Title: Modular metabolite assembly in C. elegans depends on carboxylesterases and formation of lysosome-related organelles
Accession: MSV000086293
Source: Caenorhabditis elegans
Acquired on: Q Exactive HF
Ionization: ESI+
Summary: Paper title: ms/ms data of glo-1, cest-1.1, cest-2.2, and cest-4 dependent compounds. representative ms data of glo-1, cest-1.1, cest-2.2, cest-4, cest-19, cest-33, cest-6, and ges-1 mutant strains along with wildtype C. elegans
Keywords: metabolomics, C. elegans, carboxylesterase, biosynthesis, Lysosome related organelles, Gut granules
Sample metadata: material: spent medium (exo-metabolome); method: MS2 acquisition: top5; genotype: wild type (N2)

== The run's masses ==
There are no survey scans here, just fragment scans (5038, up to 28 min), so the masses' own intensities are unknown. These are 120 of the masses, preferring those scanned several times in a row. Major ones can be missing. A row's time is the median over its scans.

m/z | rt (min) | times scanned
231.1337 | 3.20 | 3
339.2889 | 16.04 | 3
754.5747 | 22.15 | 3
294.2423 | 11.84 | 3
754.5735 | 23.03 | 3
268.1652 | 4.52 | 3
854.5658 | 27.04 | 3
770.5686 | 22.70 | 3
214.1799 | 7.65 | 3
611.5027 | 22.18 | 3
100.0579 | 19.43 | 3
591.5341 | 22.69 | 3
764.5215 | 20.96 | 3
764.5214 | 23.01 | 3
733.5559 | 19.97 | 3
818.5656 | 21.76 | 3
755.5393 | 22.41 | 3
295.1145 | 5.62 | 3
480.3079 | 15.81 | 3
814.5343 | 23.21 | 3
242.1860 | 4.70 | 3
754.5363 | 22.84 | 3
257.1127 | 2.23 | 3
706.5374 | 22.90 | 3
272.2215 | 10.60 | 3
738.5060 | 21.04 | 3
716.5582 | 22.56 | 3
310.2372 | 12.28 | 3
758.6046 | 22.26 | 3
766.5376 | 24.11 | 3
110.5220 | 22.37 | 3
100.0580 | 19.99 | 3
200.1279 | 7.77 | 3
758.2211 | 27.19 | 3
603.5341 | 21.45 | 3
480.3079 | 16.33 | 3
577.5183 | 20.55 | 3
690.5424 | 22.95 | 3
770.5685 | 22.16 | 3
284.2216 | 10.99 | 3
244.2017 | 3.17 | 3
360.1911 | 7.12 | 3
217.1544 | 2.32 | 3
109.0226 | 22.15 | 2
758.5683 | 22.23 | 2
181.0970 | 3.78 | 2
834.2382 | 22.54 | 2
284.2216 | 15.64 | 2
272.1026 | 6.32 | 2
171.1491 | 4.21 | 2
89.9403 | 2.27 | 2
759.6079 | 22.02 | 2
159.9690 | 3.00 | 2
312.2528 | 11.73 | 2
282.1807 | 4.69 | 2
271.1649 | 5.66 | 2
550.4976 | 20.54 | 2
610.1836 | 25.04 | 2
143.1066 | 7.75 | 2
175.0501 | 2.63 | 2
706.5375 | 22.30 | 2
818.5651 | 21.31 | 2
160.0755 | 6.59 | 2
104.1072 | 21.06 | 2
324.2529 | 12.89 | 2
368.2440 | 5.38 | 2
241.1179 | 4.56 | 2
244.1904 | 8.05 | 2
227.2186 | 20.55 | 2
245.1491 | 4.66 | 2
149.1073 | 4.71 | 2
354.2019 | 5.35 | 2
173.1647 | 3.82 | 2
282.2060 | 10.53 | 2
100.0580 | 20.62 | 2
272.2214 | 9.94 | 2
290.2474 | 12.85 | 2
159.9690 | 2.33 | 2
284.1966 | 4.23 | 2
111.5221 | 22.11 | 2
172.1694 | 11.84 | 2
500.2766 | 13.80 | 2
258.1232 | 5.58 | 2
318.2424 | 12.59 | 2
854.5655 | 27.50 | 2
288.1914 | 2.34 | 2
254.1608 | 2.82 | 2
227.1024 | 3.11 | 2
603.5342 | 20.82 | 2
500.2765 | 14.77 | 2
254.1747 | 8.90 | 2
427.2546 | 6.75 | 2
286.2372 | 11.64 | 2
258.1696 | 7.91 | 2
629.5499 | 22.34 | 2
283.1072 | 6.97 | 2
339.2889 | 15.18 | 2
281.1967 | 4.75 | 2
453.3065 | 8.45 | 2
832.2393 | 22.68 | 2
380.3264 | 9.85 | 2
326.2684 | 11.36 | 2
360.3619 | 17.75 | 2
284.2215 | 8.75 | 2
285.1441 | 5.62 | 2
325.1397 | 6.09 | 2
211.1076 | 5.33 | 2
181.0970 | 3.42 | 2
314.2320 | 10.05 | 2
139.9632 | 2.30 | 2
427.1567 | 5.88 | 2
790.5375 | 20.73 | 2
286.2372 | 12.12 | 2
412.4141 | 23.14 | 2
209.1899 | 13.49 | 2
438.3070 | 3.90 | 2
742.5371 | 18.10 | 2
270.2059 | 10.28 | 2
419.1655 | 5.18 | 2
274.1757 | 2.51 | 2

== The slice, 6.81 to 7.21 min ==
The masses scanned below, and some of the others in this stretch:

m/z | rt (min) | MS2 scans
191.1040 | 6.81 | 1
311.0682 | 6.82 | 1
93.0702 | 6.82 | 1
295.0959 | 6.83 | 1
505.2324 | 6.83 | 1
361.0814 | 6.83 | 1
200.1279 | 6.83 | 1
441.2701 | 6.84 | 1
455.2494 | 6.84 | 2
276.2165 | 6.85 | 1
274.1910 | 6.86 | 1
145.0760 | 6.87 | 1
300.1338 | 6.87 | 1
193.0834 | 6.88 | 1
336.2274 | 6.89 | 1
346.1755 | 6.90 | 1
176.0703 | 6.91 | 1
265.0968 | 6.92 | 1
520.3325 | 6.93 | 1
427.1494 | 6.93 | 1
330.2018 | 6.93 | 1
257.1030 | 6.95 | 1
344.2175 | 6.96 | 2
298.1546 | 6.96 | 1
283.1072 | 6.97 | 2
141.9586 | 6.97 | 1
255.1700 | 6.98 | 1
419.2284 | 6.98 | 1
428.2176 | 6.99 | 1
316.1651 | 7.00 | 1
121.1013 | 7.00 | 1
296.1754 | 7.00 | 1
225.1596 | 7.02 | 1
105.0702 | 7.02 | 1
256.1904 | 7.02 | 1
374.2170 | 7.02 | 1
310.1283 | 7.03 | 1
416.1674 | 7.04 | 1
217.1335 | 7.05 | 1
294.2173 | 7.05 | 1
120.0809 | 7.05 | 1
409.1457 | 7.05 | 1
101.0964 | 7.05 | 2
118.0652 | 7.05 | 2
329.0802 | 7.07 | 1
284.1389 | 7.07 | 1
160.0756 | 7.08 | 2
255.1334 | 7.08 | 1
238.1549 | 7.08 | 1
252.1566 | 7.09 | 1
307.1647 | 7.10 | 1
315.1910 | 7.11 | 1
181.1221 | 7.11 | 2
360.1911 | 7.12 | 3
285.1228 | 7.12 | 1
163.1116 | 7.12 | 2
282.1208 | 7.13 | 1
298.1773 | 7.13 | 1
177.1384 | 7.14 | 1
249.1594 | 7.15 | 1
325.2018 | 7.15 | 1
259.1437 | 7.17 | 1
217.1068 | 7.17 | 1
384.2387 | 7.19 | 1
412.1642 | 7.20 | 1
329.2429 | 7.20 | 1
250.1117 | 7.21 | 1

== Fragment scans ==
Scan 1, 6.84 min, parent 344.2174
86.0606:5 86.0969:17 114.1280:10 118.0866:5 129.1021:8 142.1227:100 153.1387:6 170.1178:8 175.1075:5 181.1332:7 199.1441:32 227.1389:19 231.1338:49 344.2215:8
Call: Composition C16H30N3O5+; not identified further.
Fragment ions: 344.2215: C16H30N3O5+ (precursor); 231.1338: C10H19N2O4+; 227.1389: C11H19N2O3+; 199.1441: C10H19N2O2+; 181.1332: C10H17N2O+; 175.1075: C7H15N2O3+; 170.1178: C9H16NO2+; 153.1387: C9H17N2+; 142.1227: C8H16NO+; 129.1021: C6H13N2O+; 118.0866: C5H12NO2+; 114.1280: C7H16N+; 86.0969: C5H12N+; 86.0606: C4H8NO+

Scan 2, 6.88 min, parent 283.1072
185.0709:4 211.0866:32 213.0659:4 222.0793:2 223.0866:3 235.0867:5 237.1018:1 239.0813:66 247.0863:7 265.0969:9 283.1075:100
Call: C16H15N2O3+; most likely C16H14N2O3 as [M+H]+. No structure assigned.
Fragment ions: 283.1075: C16H15N2O3+ (precursor); 239.0813: C14H11N2O2+ (C2H4O lost); 235.0867: C15H11N2O+ (CH4O2 lost); 223.0866: C14H11N2O+ (C2H4O2 lost); 213.0659: C12H9N2O2+ (C4H6O lost); 211.0866: C13H11N2O+ (C3H4O2 lost); 185.0709: C11H9N2O+ (C5H6O2 lost)

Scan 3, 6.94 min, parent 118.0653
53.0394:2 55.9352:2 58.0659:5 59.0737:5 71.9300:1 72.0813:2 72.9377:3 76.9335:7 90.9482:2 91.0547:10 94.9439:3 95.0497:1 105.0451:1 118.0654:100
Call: Composition C8H8N+; not identified further.

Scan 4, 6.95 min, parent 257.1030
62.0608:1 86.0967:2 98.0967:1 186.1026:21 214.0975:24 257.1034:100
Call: Tentatively Lumiflavin, Cc1cc2nc3c(O)nc(=O)nc-3n(C)c2cc1C (C13H12N4O2, [M+H]+). Likely class: Pteridines and derivatives.
Fragment ions: 257.1034: C13H13N4O2+ (precursor); 214.0975: C12H12N3O+ (HNCO lost); 186.1026: C11H12N3+ (C2HNO2 lost)
Chance of each structure for C13H12N4O2 [M+H]+: Lumiflavin, Cc1cc2nc3c(O)nc(=O)nc-3n(C)c2cc1C (63%); other (37%)

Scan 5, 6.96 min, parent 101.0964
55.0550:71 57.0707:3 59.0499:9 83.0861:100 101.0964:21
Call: C6H13O+; most likely C6H12O as [M+H]+. No structure assigned.
Fragment ions: 101.0964: C6H13O+ (precursor); 83.0861: C6H11+ (H2O lost); 59.0499: C3H7O+ (C3H6 lost); 55.0550: C4H7+ (C2H6O lost)

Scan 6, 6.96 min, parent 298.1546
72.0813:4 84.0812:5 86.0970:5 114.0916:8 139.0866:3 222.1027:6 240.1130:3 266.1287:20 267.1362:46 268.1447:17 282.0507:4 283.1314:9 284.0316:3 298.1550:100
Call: Best ion formula, uncertain: C17H20N3O2+.
Fragment ions: 298.1550: C17H20N3O2+ (precursor); 283.1314: C16H17N3O2+•; 268.1447: C16H18N3O+ (CH2O lost); 266.1287: C16H16N3O+ (CH4O lost); 240.1130: C14H14N3O+ (C3H6O lost); 222.1027: C14H12N3+ (C3H8O2 lost); 139.0866: C7H11N2O+; 114.0916: C6H12NO+; 86.0970: C5H12N+; 84.0812: C5H10N+; 72.0813: C4H10N+
Chance of each structure for C17H19N3O2 [M+H]+: CON=C1CC(C)Cc2nnc(-c3ccc(OC)cc3)cc21 (29%); other (71%)

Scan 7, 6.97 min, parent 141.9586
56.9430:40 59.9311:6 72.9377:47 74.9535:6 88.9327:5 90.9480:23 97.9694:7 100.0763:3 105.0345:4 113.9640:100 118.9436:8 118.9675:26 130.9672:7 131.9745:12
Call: Likely inorganic or metal-containing ion.

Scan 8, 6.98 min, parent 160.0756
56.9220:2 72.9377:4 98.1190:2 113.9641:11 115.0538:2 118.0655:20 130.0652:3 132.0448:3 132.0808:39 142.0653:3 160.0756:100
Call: Composition C10H10NO+; not identified further.
Fragment ions: 160.0756: C10H10NO+ (precursor); 142.0653: C10H8N+ (H2O lost); 132.0808: C9H10N+ (CO lost); 132.0448: C8H6NO+ (C2H4 lost); 130.0652: C9H8N+ (CH2O lost); 118.0655: C8H8N+ (C2H2O lost); 115.0538: C9H7+ (CH3NO lost)

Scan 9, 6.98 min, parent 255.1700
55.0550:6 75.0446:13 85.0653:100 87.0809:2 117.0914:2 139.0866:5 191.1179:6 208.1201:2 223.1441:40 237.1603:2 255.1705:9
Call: C13H23N2O3+; most likely C13H22N2O3 as [M+H]+. No structure assigned.
Fragment ions: 255.1705: C13H23N2O3+ (precursor); 223.1441: C12H19N2O2+ (CH4O lost); 191.1179: C11H15N2O+; 139.0866: C7H11N2O+; 85.0653: C5H9O+; 75.0446: C3H7O2+; 55.0550: C4H7+

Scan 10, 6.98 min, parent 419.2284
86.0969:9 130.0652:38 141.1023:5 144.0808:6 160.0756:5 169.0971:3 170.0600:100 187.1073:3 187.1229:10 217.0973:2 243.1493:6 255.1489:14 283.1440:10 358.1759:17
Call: C21H31N4O5+; most likely C21H30N4O5 as [M+H]+. No structure assigned. Likely class: Carboxylic acids and derivatives.
Fragment ions: 283.1440: C17H19N2O2+; 243.1493: C15H19N2O+; 187.1229: C12H15N2+; 170.0600: C11H8NO+; 160.0756: C10H10NO+; 144.0808: C10H10N+; 141.1023: C7H13N2O+; 130.0652: C9H8N+; 86.0969: C5H12N+
Chance of each structure for C21H30N4O5 [M+H]+: CC(C)CC(NC(=O)C(Cc1c[nH]c2ccccc12)[N+](C)(C)[O-])C(=O)NCC(=O)O (in silico) (12%); other (88%)

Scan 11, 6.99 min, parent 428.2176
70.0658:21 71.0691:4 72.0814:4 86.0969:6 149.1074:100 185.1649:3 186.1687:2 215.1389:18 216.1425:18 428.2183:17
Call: C23H30N3O5+; most likely C23H29N3O5 as [M+H]+. No structure assigned.
Fragment ions: 428.2183: C23H30N3O5+ (precursor); 215.1389: C10H19N2O3+; 149.1074: C9H13N2+; 86.0969: C5H12N+; 72.0814: C4H10N+; 70.0658: C4H8N+

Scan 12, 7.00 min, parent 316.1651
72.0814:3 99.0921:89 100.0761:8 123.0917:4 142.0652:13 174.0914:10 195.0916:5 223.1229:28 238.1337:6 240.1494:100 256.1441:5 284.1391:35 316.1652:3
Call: Best ion formula, uncertain: C17H22N3O3+.
Fragment ions: 316.1652: C17H22N3O3+ (precursor); 240.1494: C15H18N3+ (C2H4O3 lost); 238.1337: C15H16N3+ (C2H6O3 lost); 223.1229: C15H15N2+ (C2H7NO3 lost); 195.0916: C13H11N2+; 174.0914: C11H12NO+; 142.0652: C10H8N+; 100.0761: C5H10NO+; 99.0921: C5H11N2+

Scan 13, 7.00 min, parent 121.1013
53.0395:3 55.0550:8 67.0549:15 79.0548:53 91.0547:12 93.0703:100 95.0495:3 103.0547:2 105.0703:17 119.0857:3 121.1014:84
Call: Composition C9H13+; not identified further.
Fragment ions: 121.1014: C9H13+ (precursor); 105.0703: C8H9+ (CH4 lost); 93.0703: C7H9+ (C2H4 lost); 91.0547: C7H7+ (C2H6 lost); 79.0548: C6H7+ (C3H6 lost); 67.0549: C5H7+ (C4H6 lost); 55.0550: C4H7+ (C5H6 lost)

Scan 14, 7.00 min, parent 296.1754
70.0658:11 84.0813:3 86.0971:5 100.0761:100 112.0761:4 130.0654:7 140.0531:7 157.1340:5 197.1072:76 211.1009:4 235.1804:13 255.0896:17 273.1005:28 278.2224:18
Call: By mass alone: 157.1340 C8H17N2O+, 130.0654 C9H8N+, 100.0761 C5H10NO+, 70.0658 C4H8N+. No formula scored well. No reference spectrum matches.

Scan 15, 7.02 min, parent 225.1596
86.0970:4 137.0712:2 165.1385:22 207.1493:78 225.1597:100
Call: C12H21N2O2+; most likely C12H20N2O2 as [M+H]+. No structure assigned.
Fragment ions: 225.1597: C12H21N2O2+ (precursor); 207.1493: C12H19N2O+ (H2O lost); 165.1385: C10H17N2+ (C2H4O2 lost); 86.0970: C5H12N+

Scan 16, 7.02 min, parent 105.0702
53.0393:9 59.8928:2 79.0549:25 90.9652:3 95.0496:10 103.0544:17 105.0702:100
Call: Composition C8H9+; not identified further.
Fragment ions: 105.0702: C8H9+ (precursor); 79.0549: C6H7+ (C2H2 lost); 53.0393: C4H5+ (C4H4 lost)

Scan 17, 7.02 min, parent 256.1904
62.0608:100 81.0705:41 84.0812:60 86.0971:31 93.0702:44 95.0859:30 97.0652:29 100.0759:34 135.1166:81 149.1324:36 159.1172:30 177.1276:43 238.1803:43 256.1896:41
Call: C14H26NO3+; most likely C14H25NO3 as [M+H]+. No structure assigned.
Fragment ions: 256.1896: C14H26NO3+ (precursor); 238.1803: C14H24NO2+ (H2O lost); 177.1276: C12H17O+; 159.1172: C12H15+; 149.1324: C11H17+; 135.1166: C10H15+; 100.0759: C5H10NO+; 97.0652: C6H9O+; 95.0859: C7H11+; 93.0702: C7H9+; 86.0971: C5H12N+; 84.0812: C5H10N+; 81.0705: C6H9+; 62.0608: C2H8NO+

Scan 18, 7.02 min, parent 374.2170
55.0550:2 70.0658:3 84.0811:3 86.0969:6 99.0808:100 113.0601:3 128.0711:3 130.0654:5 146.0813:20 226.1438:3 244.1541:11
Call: Tentative formulas, best first: C18H32NO7+, score 0.88. If C18H32NO7+: assigned ions: 244.1541 C12H22NO4+, 99.0808 C6H11O+. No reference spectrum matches.

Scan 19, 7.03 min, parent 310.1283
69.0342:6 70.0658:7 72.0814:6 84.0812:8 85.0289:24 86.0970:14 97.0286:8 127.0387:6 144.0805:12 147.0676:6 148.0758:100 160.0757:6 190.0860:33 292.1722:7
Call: C15H20NO6+; most likely C15H19NO6 as [M+H]+. No structure assigned.
Fragment ions: 190.0860: C11H12NO2+; 160.0757: C10H10NO+; 148.0758: C9H10NO+; 144.0805: C10H10N+; 127.0387: C6H7O3+; 97.0286: C5H5O2+; 86.0970: C5H12N+; 85.0289: C4H5O2+; 84.0812: C5H10N+; 72.0814: C4H10N+; 70.0658: C4H8N+; 69.0342: C4H5O+
Chance of each structure for C15H19NO6 [M+H]+: Cn1cc(OC2OC(CO)C(O)C(O)C2O)c2ccccc21 (29%); Cc1cc2cccc(OC3OC(CO)C(O)C(O)C3O)c2[nH]1 (15%); Cc1[nH]c2ccccc2c1OC1OC(CO)C(O)C(O)C1O (4%); other (52%)

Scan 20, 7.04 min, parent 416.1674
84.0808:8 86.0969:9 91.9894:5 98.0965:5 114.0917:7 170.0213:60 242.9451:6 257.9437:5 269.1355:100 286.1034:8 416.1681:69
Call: By mass alone: 114.0917 C6H12NO+, 86.0969 C5H12N+, 84.0808 C5H10N+. No formula scored well. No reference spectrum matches.

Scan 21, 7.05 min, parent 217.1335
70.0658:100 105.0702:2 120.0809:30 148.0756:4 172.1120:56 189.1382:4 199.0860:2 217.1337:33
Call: C13H17N2O+; most likely C13H16N2O as [M+H]+. No structure assigned.
Fragment ions: 217.1337: C13H17N2O+ (precursor); 172.1120: C12H14N+ (CH3NO lost); 148.0756: C9H10NO+ (C4H7N lost); 120.0809: C8H10N+ (C5H7NO lost); 70.0658: C4H8N+

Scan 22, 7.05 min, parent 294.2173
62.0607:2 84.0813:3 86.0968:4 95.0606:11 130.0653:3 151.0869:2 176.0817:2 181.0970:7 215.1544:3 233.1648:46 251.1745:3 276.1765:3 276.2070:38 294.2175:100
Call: Composition C16H28N3O2+; not identified further.
Fragment ions: 294.2175: C16H28N3O2+ (precursor); 276.2070: C16H26N3O+ (H2O lost); 233.1648: C14H21N2O+ (C2H7NO lost); 215.1544: C14H19N2+; 181.0970: C9H13N2O2+; 151.0869: C8H11N2O+; 130.0653: C9H8N+; 95.0606: C5H7N2+; 86.0968: C5H12N+; 84.0813: C5H10N+; 62.0607: C2H8NO+

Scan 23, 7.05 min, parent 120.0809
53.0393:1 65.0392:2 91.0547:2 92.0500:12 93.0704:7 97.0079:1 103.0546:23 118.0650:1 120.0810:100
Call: Composition C8H10N+; not identified further.
Fragment ions: 120.0810: C8H10N+ (precursor); 103.0546: C8H7+ (NH3 lost); 93.0704: C7H9+ (HCN lost); 92.0500: C6H6N+ (C2H4 lost); 91.0547: C7H7+ (CH3N lost); 65.0392: C5H5+ (C3H5N lost)

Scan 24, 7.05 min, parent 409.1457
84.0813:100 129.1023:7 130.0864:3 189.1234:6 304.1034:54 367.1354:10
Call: By mass alone: 129.1023 C6H13N2O+, 84.0813 C5H10N+. Tentative formulas, best first: C15H25N2O11+, score 0.35. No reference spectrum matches.

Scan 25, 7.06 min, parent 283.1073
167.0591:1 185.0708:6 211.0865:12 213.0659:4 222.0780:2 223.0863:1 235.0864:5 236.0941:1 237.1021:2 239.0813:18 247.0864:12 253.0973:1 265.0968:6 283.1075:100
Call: C16H15N2O3+; most likely C16H14N2O3 as [M+H]+. No structure assigned.
Fragment ions: 283.1075: C16H15N2O3+ (precursor); 253.0973: C15H13N2O2+ (CH2O lost); 247.0864: C16H11N2O+ (2 H2O lost); 239.0813: C14H11N2O2+ (C2H4O lost); 237.1021: C15H13N2O+ (CH2O2 lost); 235.0864: C15H11N2O+ (CH4O2 lost); 223.0863: C14H11N2O+ (C2H4O2 lost); 213.0659: C12H9N2O2+ (C4H6O lost); 211.0865: C13H11N2O+ (C3H4O2 lost); 185.0708: C11H9N2O+ (C5H6O2 lost)

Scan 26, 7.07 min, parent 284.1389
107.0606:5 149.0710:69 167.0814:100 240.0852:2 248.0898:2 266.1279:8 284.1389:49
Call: Best ion formula, uncertain: C16H18N3O2+.
Fragment ions: 284.1389: C16H18N3O2+ (precursor); 167.0814: C8H11N2O2+; 149.0710: C8H9N2O+; 107.0606: C6H7N2+

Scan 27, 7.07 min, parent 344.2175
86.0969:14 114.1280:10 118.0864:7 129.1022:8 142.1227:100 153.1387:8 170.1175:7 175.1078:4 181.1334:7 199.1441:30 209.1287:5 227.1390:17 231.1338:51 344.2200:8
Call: Composition C16H30N3O5+; not identified further.
Fragment ions: 344.2200: C16H30N3O5+ (precursor); 231.1338: C10H19N2O4+; 227.1390: C11H19N2O3+; 209.1287: C11H17N2O2+; 199.1441: C10H19N2O2+; 181.1334: C10H17N2O+; 175.1078: C7H15N2O3+; 170.1175: C9H16NO2+; 153.1387: C9H17N2+; 142.1227: C8H16NO+; 129.1022: C6H13N2O+; 118.0864: C5H12NO2+; 114.1280: C7H16N+; 86.0969: C5H12N+

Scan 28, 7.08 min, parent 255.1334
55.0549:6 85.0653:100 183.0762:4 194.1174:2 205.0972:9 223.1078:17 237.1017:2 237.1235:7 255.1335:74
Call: Best ion formula, uncertain: C12H19N2O4+.
Fragment ions: 255.1335: C12H19N2O4+ (precursor); 237.1235: C12H17N2O3+ (H2O lost); 223.1078: C11H15N2O3+ (CH4O lost); 205.0972: C11H13N2O2+; 85.0653: C5H9O+; 55.0549: C4H7+

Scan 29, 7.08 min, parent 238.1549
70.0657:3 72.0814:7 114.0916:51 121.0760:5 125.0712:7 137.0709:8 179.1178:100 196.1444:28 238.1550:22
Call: C12H20N3O2+; most likely C12H19N3O2 as [M+H]+. No structure assigned.
Fragment ions: 238.1550: C12H20N3O2+ (precursor); 196.1444: C10H18N3O+ (C2H2O lost); 179.1178: C10H15N2O+ (C2H5NO lost); 137.0709: C7H9N2O+; 125.0712: C6H9N2O+; 121.0760: C7H9N2+; 114.0916: C6H12NO+; 72.0814: C4H10N+

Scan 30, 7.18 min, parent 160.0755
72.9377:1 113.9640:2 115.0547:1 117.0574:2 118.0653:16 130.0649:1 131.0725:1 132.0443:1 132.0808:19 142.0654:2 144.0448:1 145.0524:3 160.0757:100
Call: Composition C10H10NO+; not identified further.
Fragment ions: 160.0757: C10H10NO+ (precursor); 145.0524: C9H7NO+•; 142.0654: C10H8N+ (H2O lost); 132.0808: C9H10N+ (CO lost); 132.0443: C8H6NO+ (C2H4 lost); 130.0649: C9H8N+ (CH2O lost); 118.0653: C8H8N+ (C2H2O lost); 117.0574: C8H7N+•; 115.0547: C9H7+ (CH3NO lost)

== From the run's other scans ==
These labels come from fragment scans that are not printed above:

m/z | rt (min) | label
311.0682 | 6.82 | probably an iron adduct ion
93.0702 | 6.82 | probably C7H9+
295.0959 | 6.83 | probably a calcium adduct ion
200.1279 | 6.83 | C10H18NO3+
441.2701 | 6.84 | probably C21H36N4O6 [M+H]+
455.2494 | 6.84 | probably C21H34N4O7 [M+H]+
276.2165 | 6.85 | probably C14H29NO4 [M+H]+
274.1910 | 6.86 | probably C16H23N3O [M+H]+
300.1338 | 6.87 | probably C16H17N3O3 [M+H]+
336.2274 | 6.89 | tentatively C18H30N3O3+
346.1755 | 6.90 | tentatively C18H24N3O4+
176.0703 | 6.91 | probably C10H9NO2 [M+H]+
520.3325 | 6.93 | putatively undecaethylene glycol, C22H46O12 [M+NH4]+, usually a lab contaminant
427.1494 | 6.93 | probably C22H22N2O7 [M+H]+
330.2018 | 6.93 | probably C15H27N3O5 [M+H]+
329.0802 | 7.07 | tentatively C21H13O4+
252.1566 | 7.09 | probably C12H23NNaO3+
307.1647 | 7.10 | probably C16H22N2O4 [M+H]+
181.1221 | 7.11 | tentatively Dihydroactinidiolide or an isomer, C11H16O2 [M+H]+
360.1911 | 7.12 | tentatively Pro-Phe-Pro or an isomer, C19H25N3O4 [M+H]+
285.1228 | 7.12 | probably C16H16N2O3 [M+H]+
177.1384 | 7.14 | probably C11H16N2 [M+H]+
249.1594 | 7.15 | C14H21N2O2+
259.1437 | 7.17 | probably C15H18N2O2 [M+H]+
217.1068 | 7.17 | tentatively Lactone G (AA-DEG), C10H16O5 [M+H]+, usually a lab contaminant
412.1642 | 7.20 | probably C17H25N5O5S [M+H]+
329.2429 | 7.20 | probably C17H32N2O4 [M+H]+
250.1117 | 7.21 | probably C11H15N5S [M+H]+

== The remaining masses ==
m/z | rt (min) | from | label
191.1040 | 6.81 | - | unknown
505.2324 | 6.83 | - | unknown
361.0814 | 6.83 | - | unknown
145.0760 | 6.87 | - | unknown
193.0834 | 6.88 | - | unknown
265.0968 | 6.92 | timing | probably [M+H-H2O]+ of the molecule that gives 283.1072 (C16H14N2O3)
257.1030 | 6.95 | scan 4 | tentatively Lumiflavin, C13H12N4O2 [M+H]+
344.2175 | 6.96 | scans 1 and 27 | C16H30N3O5+
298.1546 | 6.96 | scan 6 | tentatively C17H20N3O2+
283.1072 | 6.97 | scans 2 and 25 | probably C16H14N2O3 [M+H]+
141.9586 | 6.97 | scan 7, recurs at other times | probably an inorganic or metal-containing ion (perhaps background, or a peak's tail)
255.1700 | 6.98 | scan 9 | probably C13H22N2O3 [M+H]+
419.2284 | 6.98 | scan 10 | probably C21H30N4O5 [M+H]+
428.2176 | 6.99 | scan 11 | probably C23H29N3O5 [M+H]+
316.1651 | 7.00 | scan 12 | tentatively C17H22N3O3+
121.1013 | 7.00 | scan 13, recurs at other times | C9H13+ (perhaps background, or a peak's tail)
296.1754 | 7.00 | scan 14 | unknown
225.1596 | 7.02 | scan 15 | probably C12H20N2O2 [M+H]+
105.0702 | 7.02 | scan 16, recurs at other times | C8H9+ (perhaps background, or a peak's tail)
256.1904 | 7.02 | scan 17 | probably C14H25NO3 [M+H]+
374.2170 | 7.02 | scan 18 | unknown
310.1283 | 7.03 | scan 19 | probably C15H19NO6 [M+H]+
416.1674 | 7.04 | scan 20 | unknown
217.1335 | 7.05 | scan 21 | probably C13H16N2O [M+H]+
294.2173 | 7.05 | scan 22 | C16H28N3O2+
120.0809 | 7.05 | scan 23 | C8H10N+
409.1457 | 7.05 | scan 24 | unknown
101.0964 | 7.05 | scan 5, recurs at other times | probably C6H12O [M+H]+ (perhaps background, or a peak's tail)
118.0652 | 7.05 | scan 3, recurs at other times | probably C8H8N+ (perhaps background, or a peak's tail)
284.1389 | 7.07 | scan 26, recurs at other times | tentatively C16H18N3O2+ (perhaps background, or a peak's tail)
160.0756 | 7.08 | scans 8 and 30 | C10H10NO+
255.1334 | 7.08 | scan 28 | tentatively C12H19N2O4+
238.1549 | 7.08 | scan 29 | probably C12H19N3O2 [M+H]+
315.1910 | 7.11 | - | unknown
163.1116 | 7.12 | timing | probably [M+H-H2O]+ of the molecule that gives 181.1221 (tentatively Dihydroactinidiolide or an isomer)
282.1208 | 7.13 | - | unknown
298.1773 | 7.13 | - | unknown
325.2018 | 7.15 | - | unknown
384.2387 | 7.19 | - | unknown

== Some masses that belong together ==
- At 6.97 min, 2 masses probably come from one molecule, C16H14N2O3: 283.1072 [M+H]+ and 265.0968 [M+H-H2O]+.
- At 7.11 min, 2 masses probably come from one molecule, tentatively Dihydroactinidiolide or an isomer (C11H16O2): 181.1221 [M+H]+ and 163.1116 [M+H-H2O]+.